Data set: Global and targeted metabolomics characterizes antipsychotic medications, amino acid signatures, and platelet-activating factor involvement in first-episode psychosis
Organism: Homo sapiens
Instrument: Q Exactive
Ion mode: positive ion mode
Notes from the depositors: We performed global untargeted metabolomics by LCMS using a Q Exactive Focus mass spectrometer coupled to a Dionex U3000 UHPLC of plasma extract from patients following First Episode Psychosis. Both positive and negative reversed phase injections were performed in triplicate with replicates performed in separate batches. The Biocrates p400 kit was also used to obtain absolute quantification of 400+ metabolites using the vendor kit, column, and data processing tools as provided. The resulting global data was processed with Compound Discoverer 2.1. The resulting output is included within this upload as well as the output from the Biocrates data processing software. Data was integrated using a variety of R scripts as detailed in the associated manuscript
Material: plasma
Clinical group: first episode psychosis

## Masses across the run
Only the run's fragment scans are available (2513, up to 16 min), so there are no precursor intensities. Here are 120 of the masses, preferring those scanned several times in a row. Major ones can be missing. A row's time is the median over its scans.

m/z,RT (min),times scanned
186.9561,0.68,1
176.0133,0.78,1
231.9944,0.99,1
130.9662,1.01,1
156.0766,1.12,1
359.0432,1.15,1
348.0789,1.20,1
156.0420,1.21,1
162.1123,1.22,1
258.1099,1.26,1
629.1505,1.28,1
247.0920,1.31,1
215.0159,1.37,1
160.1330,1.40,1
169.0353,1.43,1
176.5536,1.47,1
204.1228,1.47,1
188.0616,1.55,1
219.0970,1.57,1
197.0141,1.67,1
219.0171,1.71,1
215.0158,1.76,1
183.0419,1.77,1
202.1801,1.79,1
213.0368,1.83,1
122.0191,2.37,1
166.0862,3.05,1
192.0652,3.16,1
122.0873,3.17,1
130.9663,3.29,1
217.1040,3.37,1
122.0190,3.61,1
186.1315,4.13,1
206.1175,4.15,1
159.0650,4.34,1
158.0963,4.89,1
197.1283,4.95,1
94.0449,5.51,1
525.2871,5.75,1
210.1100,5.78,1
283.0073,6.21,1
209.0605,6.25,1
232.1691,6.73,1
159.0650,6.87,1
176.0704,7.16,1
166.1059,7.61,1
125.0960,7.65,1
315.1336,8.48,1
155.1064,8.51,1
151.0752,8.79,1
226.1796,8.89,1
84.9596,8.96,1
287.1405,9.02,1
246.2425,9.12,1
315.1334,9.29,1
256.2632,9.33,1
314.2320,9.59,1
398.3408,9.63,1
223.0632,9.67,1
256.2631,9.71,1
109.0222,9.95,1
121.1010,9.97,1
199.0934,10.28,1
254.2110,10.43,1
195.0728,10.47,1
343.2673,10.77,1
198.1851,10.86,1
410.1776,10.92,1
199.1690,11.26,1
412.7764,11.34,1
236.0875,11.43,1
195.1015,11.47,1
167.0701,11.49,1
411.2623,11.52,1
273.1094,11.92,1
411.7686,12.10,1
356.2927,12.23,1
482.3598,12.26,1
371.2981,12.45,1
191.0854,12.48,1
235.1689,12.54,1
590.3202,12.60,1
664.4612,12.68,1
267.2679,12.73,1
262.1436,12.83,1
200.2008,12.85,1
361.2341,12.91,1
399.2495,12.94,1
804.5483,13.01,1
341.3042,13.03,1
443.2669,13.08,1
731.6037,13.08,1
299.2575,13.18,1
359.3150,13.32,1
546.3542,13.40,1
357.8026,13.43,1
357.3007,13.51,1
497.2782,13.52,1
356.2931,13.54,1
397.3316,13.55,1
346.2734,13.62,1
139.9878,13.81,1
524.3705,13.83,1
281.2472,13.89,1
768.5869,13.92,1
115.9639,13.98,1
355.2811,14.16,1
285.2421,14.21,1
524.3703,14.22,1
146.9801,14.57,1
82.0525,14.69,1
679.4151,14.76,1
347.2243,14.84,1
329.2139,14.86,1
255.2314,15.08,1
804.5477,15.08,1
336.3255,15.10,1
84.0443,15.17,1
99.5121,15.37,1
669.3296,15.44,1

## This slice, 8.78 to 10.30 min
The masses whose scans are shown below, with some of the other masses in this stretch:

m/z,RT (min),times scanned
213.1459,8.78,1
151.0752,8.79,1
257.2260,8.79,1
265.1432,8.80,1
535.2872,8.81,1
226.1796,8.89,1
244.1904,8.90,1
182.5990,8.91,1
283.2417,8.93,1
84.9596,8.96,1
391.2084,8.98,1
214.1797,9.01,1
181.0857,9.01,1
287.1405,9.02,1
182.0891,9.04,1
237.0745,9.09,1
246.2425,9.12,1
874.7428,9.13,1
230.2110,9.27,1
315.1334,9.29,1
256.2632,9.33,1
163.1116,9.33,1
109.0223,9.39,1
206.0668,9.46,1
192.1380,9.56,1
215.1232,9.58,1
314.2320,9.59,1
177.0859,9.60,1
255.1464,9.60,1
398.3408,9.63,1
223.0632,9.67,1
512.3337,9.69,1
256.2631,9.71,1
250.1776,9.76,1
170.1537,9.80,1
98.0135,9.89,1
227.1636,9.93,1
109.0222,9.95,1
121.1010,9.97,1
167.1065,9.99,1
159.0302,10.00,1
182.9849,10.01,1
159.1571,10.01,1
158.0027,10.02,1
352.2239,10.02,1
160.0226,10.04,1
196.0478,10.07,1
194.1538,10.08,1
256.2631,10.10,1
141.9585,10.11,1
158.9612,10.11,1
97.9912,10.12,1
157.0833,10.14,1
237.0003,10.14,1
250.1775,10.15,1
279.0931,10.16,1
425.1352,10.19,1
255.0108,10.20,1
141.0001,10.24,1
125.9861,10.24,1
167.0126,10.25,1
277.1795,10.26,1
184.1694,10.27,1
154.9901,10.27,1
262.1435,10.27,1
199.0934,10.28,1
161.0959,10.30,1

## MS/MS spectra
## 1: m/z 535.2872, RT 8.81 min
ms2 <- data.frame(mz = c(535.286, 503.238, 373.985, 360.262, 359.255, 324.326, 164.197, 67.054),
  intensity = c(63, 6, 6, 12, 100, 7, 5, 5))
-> Ion formula probably C27H44NaO9+.
Peak assignments: m/z 67.054 C5H7+ | m/z 359.255 C21H36NaO3+ | m/z 535.286 C27H44NaO9+ (precursor)

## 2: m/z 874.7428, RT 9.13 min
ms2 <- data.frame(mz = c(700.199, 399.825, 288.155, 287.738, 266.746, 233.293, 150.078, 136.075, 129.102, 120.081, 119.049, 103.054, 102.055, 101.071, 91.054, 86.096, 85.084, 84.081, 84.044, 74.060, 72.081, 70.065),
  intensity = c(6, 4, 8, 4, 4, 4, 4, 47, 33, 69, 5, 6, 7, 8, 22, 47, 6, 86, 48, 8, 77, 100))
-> By mass alone: 136.075 C8H10NO+, 129.102 C6H13N2O+, 120.081 C8H10N+, 103.054 C8H7+, 102.055 C4H8NO2+, 101.071 C4H9N2O+, 91.054 C7H7+, 86.096 C5H12N+, 84.081 C5H10N+, 84.044 C4H6NO+, 74.060 C3H8NO+, 72.081 C4H10N+, 70.065 C4H8N+.

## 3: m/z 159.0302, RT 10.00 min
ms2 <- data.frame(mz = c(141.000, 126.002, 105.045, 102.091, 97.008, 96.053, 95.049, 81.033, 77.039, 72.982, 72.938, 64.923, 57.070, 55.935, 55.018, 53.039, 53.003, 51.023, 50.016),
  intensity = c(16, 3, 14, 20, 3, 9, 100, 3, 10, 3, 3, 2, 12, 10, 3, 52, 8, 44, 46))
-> Composition C6H8NO2S+; not identified further. What was isolated is the M+1 isotope of that ion.

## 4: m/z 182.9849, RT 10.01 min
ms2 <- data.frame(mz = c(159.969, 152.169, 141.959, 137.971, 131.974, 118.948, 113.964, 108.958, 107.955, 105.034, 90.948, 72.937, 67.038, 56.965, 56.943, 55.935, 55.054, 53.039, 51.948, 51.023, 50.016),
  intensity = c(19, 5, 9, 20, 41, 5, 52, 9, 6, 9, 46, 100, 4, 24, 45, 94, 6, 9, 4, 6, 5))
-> Likely inorganic or metal-containing ion.

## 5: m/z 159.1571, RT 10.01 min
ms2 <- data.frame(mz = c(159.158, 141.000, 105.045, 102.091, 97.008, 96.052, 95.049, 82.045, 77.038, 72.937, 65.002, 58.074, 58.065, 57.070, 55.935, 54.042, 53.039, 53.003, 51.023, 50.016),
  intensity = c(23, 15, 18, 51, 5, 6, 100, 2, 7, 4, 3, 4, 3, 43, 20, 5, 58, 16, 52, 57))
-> No annotation.

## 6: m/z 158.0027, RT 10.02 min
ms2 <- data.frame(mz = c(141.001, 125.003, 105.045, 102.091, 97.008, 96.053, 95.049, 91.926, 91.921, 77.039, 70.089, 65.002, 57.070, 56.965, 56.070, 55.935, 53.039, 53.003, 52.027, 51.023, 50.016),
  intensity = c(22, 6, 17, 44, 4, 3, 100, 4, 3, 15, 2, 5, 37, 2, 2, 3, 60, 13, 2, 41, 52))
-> By mass alone: 53.039 C4H5+.

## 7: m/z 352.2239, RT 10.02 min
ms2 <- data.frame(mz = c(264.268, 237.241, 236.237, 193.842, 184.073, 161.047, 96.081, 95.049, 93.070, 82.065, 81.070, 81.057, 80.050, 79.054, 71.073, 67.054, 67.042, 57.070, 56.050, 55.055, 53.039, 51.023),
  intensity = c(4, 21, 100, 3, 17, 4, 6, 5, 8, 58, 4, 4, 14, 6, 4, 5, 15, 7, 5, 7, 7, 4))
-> Composition C16H35NO5P+; not identified further.

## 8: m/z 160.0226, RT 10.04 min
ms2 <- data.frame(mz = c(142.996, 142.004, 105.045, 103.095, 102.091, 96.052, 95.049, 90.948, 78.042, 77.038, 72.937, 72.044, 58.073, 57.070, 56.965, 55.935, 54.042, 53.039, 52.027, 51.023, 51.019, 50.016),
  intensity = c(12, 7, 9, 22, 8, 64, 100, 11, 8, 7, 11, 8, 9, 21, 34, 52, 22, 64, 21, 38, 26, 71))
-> Mass differences fit NH3 to 142.996. By mass alone: 105.045 C6H5N2+, 72.044 C3H6NO+.

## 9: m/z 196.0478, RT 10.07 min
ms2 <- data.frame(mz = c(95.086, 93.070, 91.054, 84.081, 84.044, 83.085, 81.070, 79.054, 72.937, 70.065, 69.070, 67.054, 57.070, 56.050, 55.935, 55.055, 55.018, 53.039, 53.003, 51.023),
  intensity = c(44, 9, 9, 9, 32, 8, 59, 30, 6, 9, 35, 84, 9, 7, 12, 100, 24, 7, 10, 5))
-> By mass alone: 91.054 C7H7+, 84.044 C4H6NO+, 56.050 C3H6N+, 55.018 C3H3O+, 53.039 C4H5+.

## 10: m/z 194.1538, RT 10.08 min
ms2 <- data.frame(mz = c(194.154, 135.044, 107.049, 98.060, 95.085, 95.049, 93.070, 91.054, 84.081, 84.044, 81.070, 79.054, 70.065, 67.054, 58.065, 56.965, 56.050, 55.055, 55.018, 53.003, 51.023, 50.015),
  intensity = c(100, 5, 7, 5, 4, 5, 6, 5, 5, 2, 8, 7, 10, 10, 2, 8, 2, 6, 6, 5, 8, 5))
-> Ion formula probably C12H20NO+.
Peak assignments: m/z 50.015 C4H2+• | m/z 51.023 C4H3+ | m/z 53.003 C3HO+ | m/z 55.018 C3H3O+ | m/z 55.055 C4H7+ | m/z 56.050 C3H6N+ | m/z 58.065 C3H8N+ | m/z 67.054 C5H7+ | m/z 70.065 C4H8N+ | m/z 79.054 C6H7+ | m/z 81.070 C6H9+ | m/z 84.044 C4H6NO+ | m/z 84.081 C5H10N+ | m/z 91.054 C7H7+ | m/z 93.070 C7H9+ | m/z 95.049 C6H7O+ | m/z 95.085 C7H11+ | m/z 98.060 C5H8NO+ | m/z 107.049 C7H7O+ | m/z 194.154 C12H20NO+ (precursor)

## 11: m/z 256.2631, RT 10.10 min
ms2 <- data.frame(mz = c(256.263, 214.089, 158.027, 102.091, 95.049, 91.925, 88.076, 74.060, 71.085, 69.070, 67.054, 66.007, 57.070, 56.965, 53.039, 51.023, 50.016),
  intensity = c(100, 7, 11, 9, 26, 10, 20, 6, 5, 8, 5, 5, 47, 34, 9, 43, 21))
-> Tentatively Palmitamide, CCCCCCCCCCCCCCCC(N)=O or a related isomer (C16H33NO, [M+H]+).
Structure candidates for C16H33NO [M+H]+, most likely first: Palmitamide, CCCCCCCCCCCCCCCC(N)=O (0.31) | other (0.69)
Peak assignments: m/z 51.023 C4H3+ | m/z 53.039 C4H5+ | m/z 57.070 C4H9+ | m/z 67.054 C5H7+ | m/z 69.070 C5H9+ | m/z 71.085 C5H11+ | m/z 74.060 C3H8NO+ | m/z 88.076 C4H10NO+ | m/z 102.091 C5H12NO+ | m/z 256.263 C16H34NO+ (precursor)

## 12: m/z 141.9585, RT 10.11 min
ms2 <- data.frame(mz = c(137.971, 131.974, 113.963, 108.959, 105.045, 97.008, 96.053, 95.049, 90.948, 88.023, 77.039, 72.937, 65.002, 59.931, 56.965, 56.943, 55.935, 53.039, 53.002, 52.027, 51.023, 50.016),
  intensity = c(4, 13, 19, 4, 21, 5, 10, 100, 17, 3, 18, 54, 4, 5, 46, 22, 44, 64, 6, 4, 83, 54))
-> Likely iron adduct ion: FeC3H4NO2+.

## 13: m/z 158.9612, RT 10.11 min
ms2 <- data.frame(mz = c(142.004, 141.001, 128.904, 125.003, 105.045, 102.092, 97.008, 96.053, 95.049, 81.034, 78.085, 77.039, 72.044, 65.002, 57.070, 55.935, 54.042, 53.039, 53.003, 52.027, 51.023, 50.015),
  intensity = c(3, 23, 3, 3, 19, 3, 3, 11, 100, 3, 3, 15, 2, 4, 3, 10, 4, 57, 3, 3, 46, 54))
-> Not annotated.

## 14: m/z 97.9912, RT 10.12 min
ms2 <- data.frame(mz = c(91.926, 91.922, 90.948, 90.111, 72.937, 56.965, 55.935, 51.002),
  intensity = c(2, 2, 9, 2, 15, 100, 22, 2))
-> Likely inorganic or metal-containing ion.

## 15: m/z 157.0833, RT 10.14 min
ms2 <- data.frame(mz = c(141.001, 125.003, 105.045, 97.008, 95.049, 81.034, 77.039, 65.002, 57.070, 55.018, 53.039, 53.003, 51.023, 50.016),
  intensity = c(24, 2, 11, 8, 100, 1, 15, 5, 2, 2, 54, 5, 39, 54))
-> Ranked ion formulas (unconfirmed): C6H14NaO3+ 0.14.

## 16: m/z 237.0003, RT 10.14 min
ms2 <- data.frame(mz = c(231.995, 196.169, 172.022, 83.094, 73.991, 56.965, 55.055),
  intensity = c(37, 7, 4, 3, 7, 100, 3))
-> Likely calcium adduct ion: CaC8H9N2O2S+.

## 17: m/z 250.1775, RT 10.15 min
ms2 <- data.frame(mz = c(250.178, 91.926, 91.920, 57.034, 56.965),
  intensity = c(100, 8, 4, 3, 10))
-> Composition C13H25NNaO2+; not identified further. Another ion of the same compound would help confirm this.

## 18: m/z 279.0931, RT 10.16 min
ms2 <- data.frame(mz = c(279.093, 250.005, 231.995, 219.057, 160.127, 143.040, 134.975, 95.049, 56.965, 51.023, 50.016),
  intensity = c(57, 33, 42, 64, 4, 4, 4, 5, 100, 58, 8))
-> Composition C18H16OP+; not identified further. Some main peaks are unassigned, so the spectrum may be mixed.

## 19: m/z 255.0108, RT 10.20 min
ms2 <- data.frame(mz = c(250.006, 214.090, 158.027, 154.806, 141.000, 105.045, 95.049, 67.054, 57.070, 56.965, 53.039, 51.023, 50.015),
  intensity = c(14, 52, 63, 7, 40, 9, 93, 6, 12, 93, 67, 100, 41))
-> By mass alone: 53.039 C4H5+, 51.023 C4H3+.

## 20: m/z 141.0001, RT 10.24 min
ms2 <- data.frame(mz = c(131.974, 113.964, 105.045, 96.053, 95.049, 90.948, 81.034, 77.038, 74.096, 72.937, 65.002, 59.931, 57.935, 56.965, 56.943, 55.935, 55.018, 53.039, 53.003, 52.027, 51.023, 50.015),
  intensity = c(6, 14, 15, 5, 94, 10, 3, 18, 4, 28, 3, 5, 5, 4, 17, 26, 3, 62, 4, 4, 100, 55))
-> Likely Benzenesulfonic acid, O=S(=O)(O)c1ccccc1 (C6H6O3S, [M+H-H2O]+).
Structure candidates for C6H6O3S [M+H-H2O]+, most likely first: Benzenesulfonic acid, O=S(=O)(O)c1ccccc1 (0.78) | other (0.22)
Peak assignments: m/z 50.015 C4H2+• | m/z 51.023 C4H3+ | m/z 53.003 C3HO+ | m/z 53.039 C4H5+ | m/z 77.038 C6H5+ phenyl

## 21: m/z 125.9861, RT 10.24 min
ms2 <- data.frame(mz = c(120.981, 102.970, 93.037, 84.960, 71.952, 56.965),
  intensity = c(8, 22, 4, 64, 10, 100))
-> Likely inorganic or metal-containing ion.

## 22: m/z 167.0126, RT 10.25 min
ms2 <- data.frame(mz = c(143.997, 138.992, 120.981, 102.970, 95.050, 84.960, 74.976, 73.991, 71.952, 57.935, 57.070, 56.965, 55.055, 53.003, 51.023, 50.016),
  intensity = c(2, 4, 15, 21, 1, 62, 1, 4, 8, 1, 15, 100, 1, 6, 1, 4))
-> Likely inorganic or metal-containing ion.

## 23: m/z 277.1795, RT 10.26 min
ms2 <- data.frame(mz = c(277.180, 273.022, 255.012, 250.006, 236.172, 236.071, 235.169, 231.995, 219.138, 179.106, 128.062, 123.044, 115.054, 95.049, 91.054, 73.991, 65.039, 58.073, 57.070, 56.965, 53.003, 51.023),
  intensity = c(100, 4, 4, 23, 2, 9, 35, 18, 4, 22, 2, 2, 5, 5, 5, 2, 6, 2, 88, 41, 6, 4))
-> Likely formula C17H24O3 ([M+H]+, ion C17H25O3+).
Structure candidates for C17H24O3 [M+H]+, most likely first: (2,6-ditert-butyl-4-formylphenyl) acetate, CC(=O)Oc1c(C(C)(C)C)cc(C=O)cc1C(C)(C)C (0.22) | 1-(3,5-ditert-butyl-4-hydroxyphenyl)propane-1,2-dione, CC(=O)C(=O)c1cc(C(C)(C)C)c(O)c(C(C)(C)C)c1 (0.07) | 6,8-ditert-butyl-2-hydroxy-2,3-dihydrochromen-4-one, CC(C)(C)c1cc2c(c(C(C)(C)C)c1)OC(O)CC2=O (0.03) | (2,4-ditert-butyl-6-formylphenyl) acetate, CC(=O)Oc1c(C=O)cc(C(C)(C)C)cc1C(C)(C)C (0.03) | other (0.65)
Peak assignments: m/z 51.023 C4H3+ | m/z 53.003 C3HO+ | m/z 57.070 C4H9+ | m/z 65.039 C5H5+ | m/z 91.054 C7H7+ | m/z 95.049 C6H7O+ | m/z 115.054 C9H7+ | m/z 179.106 C11H15O2+ | m/z 219.138 C14H19O2+ | m/z 235.169 C15H23O2+ | m/z 277.180 C17H25O3+ (precursor)

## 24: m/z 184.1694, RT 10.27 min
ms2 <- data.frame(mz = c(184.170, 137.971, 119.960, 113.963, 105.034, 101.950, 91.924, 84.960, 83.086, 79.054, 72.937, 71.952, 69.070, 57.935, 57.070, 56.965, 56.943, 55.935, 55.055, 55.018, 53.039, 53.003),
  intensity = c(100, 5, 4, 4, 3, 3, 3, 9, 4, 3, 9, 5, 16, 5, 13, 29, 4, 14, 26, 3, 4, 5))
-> Ion formula probably C11H22NO+.

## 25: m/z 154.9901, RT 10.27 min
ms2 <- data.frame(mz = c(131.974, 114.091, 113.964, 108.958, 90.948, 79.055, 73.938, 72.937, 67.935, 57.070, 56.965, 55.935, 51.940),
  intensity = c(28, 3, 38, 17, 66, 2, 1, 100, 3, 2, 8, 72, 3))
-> Likely inorganic or metal-containing ion.

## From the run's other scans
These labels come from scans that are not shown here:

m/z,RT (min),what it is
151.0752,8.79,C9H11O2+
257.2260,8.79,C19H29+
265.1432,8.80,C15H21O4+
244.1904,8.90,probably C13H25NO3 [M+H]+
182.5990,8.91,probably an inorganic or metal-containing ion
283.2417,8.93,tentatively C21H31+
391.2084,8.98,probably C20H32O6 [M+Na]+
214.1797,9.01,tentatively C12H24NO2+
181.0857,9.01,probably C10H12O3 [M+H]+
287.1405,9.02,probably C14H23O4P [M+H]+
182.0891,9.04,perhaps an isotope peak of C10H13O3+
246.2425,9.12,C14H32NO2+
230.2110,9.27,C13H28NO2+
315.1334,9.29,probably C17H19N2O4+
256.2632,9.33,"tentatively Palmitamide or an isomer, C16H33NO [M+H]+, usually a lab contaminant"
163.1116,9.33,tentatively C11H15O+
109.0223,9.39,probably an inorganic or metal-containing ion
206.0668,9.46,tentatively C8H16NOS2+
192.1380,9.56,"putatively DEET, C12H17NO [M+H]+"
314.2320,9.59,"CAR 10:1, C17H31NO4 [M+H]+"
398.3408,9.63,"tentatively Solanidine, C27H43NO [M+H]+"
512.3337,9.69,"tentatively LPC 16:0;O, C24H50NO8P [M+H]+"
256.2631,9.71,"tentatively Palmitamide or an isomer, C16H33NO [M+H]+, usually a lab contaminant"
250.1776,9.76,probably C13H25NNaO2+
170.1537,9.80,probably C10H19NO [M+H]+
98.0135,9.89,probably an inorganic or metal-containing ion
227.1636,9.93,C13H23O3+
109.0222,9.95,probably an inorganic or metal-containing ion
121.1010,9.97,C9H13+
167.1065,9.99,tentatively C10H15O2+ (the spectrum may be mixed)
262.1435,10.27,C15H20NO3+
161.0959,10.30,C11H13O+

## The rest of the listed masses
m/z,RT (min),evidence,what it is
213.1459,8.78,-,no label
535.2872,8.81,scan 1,tentatively C27H44NaO9+
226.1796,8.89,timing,probably [M+H-H2O]+ of the molecule that gives 244.1904 (C13H25NO3)
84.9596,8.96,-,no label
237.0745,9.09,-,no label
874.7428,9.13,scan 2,no label
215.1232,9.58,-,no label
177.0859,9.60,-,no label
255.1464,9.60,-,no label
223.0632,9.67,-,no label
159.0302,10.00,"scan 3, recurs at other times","perhaps an isotope peak of C6H8NO2S+ (perhaps background, or a peak's tail)"
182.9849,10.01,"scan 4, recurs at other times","probably an inorganic or metal-containing ion (perhaps background, or a peak's tail)"
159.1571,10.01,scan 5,no label
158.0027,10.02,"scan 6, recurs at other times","no label (perhaps background, or a peak's tail)"
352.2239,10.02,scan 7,probably C16H35NO5P+
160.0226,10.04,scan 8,no label
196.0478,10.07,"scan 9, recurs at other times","no label (perhaps background, or a peak's tail)"
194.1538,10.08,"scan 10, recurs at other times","tentatively C12H20NO+ (perhaps background, or a peak's tail)"
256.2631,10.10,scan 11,"tentatively Palmitamide or an isomer, C16H33NO [M+H]+, usually a lab contaminant"
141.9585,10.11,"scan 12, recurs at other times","probably an iron adduct ion (perhaps background, or a peak's tail)"
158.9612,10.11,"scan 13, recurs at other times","no label (perhaps background, or a peak's tail)"
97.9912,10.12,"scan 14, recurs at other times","probably an inorganic or metal-containing ion (perhaps background, or a peak's tail)"
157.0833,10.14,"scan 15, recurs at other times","no label (perhaps background, or a peak's tail)"
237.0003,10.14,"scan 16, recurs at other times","probably a calcium adduct ion (perhaps background, or a peak's tail)"
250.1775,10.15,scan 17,probably C13H25NNaO2+
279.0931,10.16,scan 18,probably C18H16OP+ (the spectrum may be mixed)
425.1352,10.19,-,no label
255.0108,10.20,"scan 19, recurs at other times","no label (perhaps background, or a peak's tail)"
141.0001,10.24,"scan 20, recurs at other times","likely Benzenesulfonic acid, C6H6O3S [M+H-H2O]+, usually a lab contaminant (perhaps background, or a peak's tail)"
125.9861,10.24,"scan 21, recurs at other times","probably an inorganic or metal-containing ion (perhaps background, or a peak's tail)"
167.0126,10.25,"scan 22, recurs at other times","probably an inorganic or metal-containing ion (perhaps background, or a peak's tail)"
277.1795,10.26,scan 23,probably C17H24O3 [M+H]+
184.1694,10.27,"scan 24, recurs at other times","tentatively C11H22NO+ (perhaps background, or a peak's tail)"
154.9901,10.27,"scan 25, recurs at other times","probably an inorganic or metal-containing ion (perhaps background, or a peak's tail)"
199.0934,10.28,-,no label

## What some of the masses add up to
- At 8.90 min, 2 masses probably come from one molecule, C13H25NO3: 244.1904 [M+H]+ and 226.1796 [M+H-H2O]+.